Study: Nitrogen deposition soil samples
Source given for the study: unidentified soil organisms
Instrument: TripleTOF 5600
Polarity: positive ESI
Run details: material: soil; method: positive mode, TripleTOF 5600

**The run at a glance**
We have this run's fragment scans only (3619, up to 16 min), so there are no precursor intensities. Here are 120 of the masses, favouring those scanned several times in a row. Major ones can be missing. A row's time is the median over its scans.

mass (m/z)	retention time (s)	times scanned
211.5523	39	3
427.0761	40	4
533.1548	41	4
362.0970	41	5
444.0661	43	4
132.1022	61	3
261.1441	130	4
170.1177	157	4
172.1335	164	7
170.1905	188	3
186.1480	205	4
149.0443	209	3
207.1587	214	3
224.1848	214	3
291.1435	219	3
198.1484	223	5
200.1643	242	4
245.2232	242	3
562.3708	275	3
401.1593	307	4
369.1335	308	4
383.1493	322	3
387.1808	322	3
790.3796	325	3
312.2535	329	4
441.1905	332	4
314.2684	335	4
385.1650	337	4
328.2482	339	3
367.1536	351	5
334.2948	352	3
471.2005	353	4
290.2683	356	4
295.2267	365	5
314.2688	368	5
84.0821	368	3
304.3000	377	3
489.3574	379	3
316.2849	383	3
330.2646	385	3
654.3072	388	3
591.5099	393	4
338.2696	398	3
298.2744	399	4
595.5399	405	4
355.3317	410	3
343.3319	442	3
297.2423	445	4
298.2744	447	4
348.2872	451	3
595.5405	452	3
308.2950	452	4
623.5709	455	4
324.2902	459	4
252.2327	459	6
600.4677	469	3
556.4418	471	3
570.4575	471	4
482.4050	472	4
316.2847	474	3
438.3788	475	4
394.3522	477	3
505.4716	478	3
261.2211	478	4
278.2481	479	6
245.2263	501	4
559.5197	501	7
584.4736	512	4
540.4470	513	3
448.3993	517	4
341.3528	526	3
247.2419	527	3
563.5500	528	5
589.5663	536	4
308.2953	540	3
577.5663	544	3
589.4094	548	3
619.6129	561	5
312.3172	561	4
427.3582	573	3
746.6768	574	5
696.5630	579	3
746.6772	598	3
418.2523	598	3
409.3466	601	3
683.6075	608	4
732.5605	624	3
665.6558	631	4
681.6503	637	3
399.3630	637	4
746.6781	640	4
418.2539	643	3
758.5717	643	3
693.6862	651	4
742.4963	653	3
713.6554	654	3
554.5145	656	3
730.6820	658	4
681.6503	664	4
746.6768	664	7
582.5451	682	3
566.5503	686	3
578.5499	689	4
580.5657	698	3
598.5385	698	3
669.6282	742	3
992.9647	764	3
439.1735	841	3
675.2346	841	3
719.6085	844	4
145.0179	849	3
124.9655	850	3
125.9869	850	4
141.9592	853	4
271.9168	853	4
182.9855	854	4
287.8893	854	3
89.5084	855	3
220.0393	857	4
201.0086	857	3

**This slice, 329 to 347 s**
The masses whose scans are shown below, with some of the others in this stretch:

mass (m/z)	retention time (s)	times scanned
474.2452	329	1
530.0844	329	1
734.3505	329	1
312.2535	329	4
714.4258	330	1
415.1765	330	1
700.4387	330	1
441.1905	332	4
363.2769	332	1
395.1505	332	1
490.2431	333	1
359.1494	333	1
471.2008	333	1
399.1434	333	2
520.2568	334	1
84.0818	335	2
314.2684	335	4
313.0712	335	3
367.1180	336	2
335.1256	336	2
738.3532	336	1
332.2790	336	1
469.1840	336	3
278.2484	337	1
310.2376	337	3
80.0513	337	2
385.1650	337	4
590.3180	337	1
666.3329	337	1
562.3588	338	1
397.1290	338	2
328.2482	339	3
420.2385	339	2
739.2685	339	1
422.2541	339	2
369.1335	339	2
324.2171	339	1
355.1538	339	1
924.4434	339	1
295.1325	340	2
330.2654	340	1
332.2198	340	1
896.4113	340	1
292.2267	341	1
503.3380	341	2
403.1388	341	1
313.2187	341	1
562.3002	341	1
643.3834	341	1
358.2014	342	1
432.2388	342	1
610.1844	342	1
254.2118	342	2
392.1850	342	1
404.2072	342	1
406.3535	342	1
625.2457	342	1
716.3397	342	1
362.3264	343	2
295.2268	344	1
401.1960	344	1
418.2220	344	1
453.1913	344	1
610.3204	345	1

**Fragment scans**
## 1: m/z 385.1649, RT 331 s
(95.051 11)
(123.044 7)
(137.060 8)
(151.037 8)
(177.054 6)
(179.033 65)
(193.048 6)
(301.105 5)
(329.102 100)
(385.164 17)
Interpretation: C22H25O6+; most likely C22H24O6 as [M+H]+. No structure assigned.
Peak assignments:
  385.164: C22H25O6+ (precursor)
  329.102: C18H17O6+ (loss of C4H8)
  301.105: C17H17O5+ (loss of C5H8O)
  179.033: C9H7O4+
  177.054: C10H9O3+
  137.060: C8H9O2+
  123.044: C7H7O2+

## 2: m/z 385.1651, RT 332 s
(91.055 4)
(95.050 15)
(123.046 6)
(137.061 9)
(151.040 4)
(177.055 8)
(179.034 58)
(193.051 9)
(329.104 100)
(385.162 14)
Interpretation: C22H25O6+; most likely C22H24O6 as [M+H]+. No structure assigned.
Peak assignments:
  385.162: C22H25O6+ (precursor)
  329.104: C18H17O6+ (loss of C4H8)
  179.034: C9H7O4+
  177.055: C10H9O3+
  137.061: C8H9O2+
  91.055: C7H7+

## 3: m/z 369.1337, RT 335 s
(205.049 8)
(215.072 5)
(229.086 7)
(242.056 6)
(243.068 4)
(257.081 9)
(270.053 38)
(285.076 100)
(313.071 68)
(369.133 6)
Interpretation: C21H21O6+; most likely C21H20O6 as [M+H]+. No structure assigned.
Peak assignments:
  369.133: C21H21O6+ (precursor)
  313.071: C17H13O6+ (loss of C4H8)
  285.076: C16H13O5+ (loss of C5H8O)
  270.053: C15H10O5+•
  257.081: C15H13O4+
  229.086: C14H13O3+
  215.072: C13H11O3+
  205.049: C11H9O4+
Chance of each structure for C21H20O6 [M+H]+:
  Glycycoumarin, COc1c(CC=C(C)C)c(O)cc2oc(=O)c(-c3ccc(O)cc3O)cc12 (0.29)
  Ebenfuran III, COc1cc2oc(-c3ccc(O)cc3O)c(C=O)c2c(O)c1CC=C(C)C (0.08)
  COc1cc2oc(=O)c(-c3ccc(O)cc3O)cc2c(O)c1CC=C(C)C (0.05)
  not listed (0.58)

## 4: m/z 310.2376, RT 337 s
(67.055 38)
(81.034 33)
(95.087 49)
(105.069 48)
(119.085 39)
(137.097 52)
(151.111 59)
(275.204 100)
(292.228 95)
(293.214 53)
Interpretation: Composition C18H32NO3+; not identified further.

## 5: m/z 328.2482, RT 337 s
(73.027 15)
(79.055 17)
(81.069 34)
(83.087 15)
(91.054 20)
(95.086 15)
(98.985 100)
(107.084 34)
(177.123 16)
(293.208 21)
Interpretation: Best ion formula, uncertain: C18H34NO4+. Much of the strong signal is not assigned to this ion.

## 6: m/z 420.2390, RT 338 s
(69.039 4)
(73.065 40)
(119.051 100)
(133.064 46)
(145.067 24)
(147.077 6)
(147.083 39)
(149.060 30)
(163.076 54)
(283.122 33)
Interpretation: Best ion formula, uncertain: C23H34NO6+. This scan alone may not settle the call. Much of the strong signal is not assigned to this ion.

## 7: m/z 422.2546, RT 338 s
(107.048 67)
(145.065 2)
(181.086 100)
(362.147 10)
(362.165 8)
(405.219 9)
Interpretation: Best ion formula, uncertain: C23H36NO6+.
Peak assignments:
  181.086: C10H13O3+
  107.048: C7H7O+

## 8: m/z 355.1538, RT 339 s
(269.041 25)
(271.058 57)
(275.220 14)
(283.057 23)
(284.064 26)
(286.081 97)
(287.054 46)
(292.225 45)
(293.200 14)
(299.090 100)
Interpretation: Tentatively Gancaonin I, COc1cc2oc(-c3ccc(O)cc3O)cc2c(OC)c1CC=C(C)C (C21H22O5, [M+H]+).

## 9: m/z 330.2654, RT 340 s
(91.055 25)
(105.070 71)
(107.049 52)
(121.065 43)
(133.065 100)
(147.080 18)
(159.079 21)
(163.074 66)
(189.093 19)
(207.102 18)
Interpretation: Best ion formula, uncertain: C18H36NO4+.
Peak assignments:
  147.080: C10H11O+
  133.065: C9H9O+
  121.065: C8H9O+
  107.049: C7H7O+
  105.070: C8H9+
  91.055: C7H7+

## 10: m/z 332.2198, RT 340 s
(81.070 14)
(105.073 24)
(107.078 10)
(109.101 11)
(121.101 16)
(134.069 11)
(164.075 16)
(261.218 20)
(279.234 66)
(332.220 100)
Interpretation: Composition C18H31NNaO3+; not identified further. This ion alone may not settle the call.
Peak assignments:
  332.220: C18H31NNaO3+ (precursor)
  279.234: C18H31O2+ (loss of NNaO)
  261.218: C16H30NaO+ (loss of C2HNO2)
  121.101: C9H13+
  109.101: C8H13+
  81.070: C6H9+

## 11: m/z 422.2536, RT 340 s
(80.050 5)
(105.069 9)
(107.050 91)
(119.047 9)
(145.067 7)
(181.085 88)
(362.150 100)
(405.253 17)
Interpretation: Best ion formula, uncertain: C23H36NO6+. This scan alone may not settle the call.

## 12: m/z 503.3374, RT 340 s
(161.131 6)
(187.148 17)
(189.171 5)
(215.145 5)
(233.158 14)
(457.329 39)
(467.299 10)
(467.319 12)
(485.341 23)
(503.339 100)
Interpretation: C30H47O6+; most likely C30H46O6 as [M+H]+. No structure assigned.

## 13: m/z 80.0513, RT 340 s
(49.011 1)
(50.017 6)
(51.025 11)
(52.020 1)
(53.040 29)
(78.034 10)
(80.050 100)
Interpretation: Composition C5H6N+; not identified further.

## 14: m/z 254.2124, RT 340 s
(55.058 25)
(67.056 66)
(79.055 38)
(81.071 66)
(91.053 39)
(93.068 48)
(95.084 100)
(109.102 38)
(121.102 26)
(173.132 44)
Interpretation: Composition C15H28NO2+; not identified further. This scan alone may not settle the call.

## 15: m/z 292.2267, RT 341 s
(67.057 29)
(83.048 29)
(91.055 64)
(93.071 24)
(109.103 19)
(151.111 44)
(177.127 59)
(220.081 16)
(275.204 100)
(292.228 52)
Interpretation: Composition C18H30NO2+; not identified further.

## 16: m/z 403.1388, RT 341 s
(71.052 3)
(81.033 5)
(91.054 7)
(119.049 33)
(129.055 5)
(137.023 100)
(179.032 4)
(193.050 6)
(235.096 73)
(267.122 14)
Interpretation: C21H23O8+; most likely C21H22O8 as [M+H]+. No structure assigned.
Peak assignments:
  267.122: C14H19O5+
  235.096: C13H15O4+
  193.050: C10H9O4+
  137.023: C7H5O3+
  129.055: C6H9O3+
  119.049: C8H7O+
  91.054: C7H7+
  81.033: C5H5O+

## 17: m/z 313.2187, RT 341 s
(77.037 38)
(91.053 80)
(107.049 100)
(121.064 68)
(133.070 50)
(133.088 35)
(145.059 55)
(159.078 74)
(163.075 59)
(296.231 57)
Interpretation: Not annotated.

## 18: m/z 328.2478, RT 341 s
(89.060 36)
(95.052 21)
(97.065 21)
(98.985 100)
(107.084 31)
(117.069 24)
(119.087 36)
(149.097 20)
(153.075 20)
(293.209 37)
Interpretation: Composition C18H34NO4+; not identified further. This scan alone may not settle the call. Much of the strong signal is not assigned to this ion.

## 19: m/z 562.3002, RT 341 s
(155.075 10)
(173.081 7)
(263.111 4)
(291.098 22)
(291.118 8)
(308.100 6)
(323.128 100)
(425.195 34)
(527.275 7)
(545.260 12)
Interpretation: Best ion formula, uncertain: C30H44NO9+. Much of the strong signal is not assigned to this ion.

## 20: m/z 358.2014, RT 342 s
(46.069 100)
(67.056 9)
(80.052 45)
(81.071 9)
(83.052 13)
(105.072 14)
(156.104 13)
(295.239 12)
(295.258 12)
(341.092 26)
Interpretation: Best ion formula, uncertain: C21H28NO4+. This scan alone may not settle the call. Much of the strong signal is not assigned to this ion.

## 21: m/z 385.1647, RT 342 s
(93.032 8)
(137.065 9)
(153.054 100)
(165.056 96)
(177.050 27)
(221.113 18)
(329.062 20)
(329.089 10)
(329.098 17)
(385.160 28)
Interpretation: Composition C22H25O6+; not identified further. This scan alone may not settle the call.

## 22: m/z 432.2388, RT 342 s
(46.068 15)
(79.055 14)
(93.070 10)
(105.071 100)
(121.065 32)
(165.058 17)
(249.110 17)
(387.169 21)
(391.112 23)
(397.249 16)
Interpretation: Best ion formula, uncertain: C24H34NO6+. This scan alone may not settle the call.
Peak assignments:
  165.058: C12H7N+•
  121.065: C8H9O+
  105.071: C8H9+
  93.070: C7H9+
  79.055: C6H7+

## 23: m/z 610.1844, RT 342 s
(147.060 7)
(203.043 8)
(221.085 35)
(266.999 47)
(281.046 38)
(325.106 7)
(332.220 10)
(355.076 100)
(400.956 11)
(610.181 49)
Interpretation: Reads as siloxane background ion.

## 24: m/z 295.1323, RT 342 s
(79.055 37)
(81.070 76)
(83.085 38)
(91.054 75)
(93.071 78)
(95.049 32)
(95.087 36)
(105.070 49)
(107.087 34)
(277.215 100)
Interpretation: Best ion formula, uncertain: C19H19O3+. This scan alone may not settle the call.
Peak assignments:
  105.070: C8H9+
  95.049: C6H7O+
  93.071: C7H9+
  91.054: C7H7+
  81.070: C6H9+
  79.055: C6H7+

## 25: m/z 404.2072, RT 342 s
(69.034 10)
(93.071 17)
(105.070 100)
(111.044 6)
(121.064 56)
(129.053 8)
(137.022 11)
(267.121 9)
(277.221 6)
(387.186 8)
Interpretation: Composition C22H30NO6+; not identified further.
Peak assignments:
  121.064: C8H9O+
  111.044: C6H7O2+
  105.070: C8H9+
  93.071: C7H9+
  69.034: C4H5O+

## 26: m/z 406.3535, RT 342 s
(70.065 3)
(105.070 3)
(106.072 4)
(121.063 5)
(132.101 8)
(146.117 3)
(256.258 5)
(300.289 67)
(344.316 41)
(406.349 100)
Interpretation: Tentative formulas, best first: C22H48NO5+, score 0.57. Assuming C22H48NO5+: fragments: 344.316 C20H42NO3+, 300.289 C18H38NO2+, 105.070 C8H9+.

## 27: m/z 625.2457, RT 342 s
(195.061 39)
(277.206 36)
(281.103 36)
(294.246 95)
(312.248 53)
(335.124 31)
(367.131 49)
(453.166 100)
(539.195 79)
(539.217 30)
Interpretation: Best ion formula, uncertain: C28H42NaO14+. This ion alone may not settle the call.

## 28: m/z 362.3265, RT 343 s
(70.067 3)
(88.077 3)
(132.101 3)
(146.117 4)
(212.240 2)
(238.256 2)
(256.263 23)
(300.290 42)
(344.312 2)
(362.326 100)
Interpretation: Tentatively CCCCCCCCCCCCN(CCOCCO)CCOCCO or a related isomer (C20H43NO4, [M+H]+). Class: Organonitrogen compounds.
Peak assignments:
  362.326: C20H44NO4+ (precursor)
  300.290: C18H38NO2+ (loss of C2H6O2)
  256.263: C16H34NO+
  146.117: C7H16NO2+
  88.077: C4H10NO+

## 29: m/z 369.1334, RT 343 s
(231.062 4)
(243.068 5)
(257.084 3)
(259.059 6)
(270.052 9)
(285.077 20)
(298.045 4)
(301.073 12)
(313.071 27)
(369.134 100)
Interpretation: Tentatively Glycycoumarin, COc1c(CC=C(C)C)c(O)cc2oc(=O)c(-c3ccc(O)cc3O)cc12 or a related isomer (C21H20O6, [M+H]+).
Peak assignments:
  369.134: C21H21O6+ (precursor)
  313.071: C17H13O6+ (loss of C4H8)
  285.077: C16H13O5+ (loss of C5H8O)
  270.052: C15H10O5+•
  259.059: C14H11O5+
Chance of each structure for C21H20O6 [M+H]+:
  Glycycoumarin, COc1c(CC=C(C)C)c(O)cc2oc(=O)c(-c3ccc(O)cc3O)cc12 (0.24)
  Isoglycycoumarin, COc1c2c(cc3oc(=O)c(-c4ccc(O)cc4O)cc13)OC(C)(C)CC2 (0.09)
  COc1cc2oc(=O)c(-c3ccc(O)cc3O)cc2c(O)c1CC=C(C)C (0.03)
  not listed (0.64)

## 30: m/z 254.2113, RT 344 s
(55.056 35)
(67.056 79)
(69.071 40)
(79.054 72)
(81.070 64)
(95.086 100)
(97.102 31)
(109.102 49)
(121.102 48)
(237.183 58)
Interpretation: Composition C15H28NO2+; not identified further.
Peak assignments:
  121.102: C9H13+
  109.102: C8H13+
  97.102: C7H13+
  95.086: C7H11+
  81.070: C6H9+
  79.054: C6H7+
  69.071: C5H9+

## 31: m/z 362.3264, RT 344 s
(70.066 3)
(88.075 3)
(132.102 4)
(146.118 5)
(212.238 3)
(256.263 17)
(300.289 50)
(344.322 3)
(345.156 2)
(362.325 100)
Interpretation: Tentatively CCCCCCCCCCCCN(CCOCCO)CCOCCO or a related isomer (C20H43NO4, [M+H]+). Class: Organonitrogen compounds.
Peak assignments:
  362.325: C20H44NO4+ (precursor)
  300.289: C18H38NO2+ (loss of C2H6O2)
  256.263: C16H34NO+
  212.238: C14H30N+
  146.118: C7H16NO2+
  132.102: C6H14NO2+
  88.075: C4H10NO+
  70.066: C4H8N+

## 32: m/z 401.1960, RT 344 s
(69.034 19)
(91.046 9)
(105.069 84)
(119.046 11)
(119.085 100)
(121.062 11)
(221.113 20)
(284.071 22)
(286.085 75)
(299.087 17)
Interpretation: Best ion formula, uncertain: C23H29O6+. This scan alone may not settle the call.
Peak assignments:
  286.085: C16H14O5+•
  119.085: C9H11+
  105.069: C8H9+
  69.034: C4H5O+

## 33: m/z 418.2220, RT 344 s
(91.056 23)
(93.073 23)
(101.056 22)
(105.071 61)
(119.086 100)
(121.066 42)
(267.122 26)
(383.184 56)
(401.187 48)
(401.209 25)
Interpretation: Composition C23H32NO6+; not identified further. This scan alone may not settle the call.
Peak assignments:
  383.184: C23H27O5+ (loss of H2O + NH3)
  267.122: C14H19O5+
  121.066: C8H9O+
  119.086: C9H11+
  105.071: C8H9+

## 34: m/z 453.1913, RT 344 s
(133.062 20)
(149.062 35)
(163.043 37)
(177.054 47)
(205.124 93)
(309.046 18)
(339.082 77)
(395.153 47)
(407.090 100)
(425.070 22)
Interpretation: Best ion formula, uncertain: C26H29O7+. This ion alone may not settle the call. Much of the strong signal is not assigned to this ion.

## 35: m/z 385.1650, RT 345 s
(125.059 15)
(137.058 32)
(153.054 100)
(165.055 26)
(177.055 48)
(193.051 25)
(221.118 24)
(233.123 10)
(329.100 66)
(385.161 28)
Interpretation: C22H25O6+; most likely C22H24O6 as [M+H]+. No structure assigned.
Peak assignments:
  385.161: C22H25O6+ (precursor)
  221.118: C13H17O3+
  193.051: C10H9O4+
  177.055: C10H9O3+
  165.055: C9H9O3+
  153.054: C8H9O3+
  125.059: C7H9O2+
Chance of each structure for C22H24O6 [M+H]+:
  COc1cc2c(cc1O)C1COc3cc4c(c(OC)c3C1O2)CCC(C)(C)O4 (0.10)
  COc1cc2c(cc1O)C1COc3cc(OC)c4c(c3C1O2)OC(C)(C)CC4 (0.05)
  COc1ccc2c(c1)OC1c3c(cc(O)c(CC=C(C)C)c3OC)OCC21O (0.03)
  not listed (0.82)

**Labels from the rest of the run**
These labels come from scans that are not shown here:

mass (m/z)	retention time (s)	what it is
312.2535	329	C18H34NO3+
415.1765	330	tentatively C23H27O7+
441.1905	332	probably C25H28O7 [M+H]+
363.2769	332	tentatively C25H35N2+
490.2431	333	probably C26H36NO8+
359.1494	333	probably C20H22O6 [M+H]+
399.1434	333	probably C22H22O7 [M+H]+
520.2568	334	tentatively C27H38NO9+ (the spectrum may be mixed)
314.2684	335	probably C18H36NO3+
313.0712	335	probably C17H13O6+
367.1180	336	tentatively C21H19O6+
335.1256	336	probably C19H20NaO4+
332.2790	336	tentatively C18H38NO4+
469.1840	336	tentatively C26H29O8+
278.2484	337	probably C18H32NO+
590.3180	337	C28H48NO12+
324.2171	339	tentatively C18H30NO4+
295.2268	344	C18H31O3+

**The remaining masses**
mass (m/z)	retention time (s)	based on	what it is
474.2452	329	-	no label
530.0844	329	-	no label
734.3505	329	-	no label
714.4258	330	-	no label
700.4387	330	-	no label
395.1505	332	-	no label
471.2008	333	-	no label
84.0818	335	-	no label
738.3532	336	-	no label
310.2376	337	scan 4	probably C18H32NO3+
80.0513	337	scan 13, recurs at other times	probably C5H6N+ (perhaps background, or a peak's tail)
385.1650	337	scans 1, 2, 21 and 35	probably C22H24O6 [M+H]+
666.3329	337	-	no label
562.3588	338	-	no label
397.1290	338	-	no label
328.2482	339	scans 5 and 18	tentatively C18H34NO4+ (the spectrum may be mixed)
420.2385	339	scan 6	tentatively C23H34NO6+ (the spectrum may be mixed)
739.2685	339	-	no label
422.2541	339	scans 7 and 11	tentatively C23H36NO6+
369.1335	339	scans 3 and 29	tentatively Glycycoumarin or an isomer, C21H20O6 [M+H]+
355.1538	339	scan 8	tentatively Gancaonin I, C21H22O5 [M+H]+
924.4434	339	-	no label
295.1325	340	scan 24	tentatively C19H19O3+
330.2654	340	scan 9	tentatively C18H36NO4+
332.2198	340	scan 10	probably C18H31NNaO3+
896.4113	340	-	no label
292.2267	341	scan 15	probably C18H30NO2+
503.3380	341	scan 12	probably C30H46O6 [M+H]+
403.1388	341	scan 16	probably C21H22O8 [M+H]+
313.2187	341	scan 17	no label
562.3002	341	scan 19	tentatively C30H44NO9+ (the spectrum may be mixed)
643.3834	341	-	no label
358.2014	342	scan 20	tentatively C21H28NO4+ (the spectrum may be mixed)
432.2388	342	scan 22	tentatively C24H34NO6+
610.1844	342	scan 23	probably a siloxane background ion
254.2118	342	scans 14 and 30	probably C15H28NO2+
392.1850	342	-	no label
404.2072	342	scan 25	C22H30NO6+
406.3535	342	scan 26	no label
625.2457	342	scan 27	tentatively C28H42NaO14+
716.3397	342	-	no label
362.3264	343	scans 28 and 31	tentatively CCCCCCCCCCCCN(CCOCCO)CCOCCO or an isomer, C20H43NO4 [M+H]+, usually a lab contaminant
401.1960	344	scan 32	tentatively C23H29O6+
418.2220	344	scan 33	probably C23H32NO6+
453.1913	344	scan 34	tentatively C26H29O7+ (the spectrum may be mixed)
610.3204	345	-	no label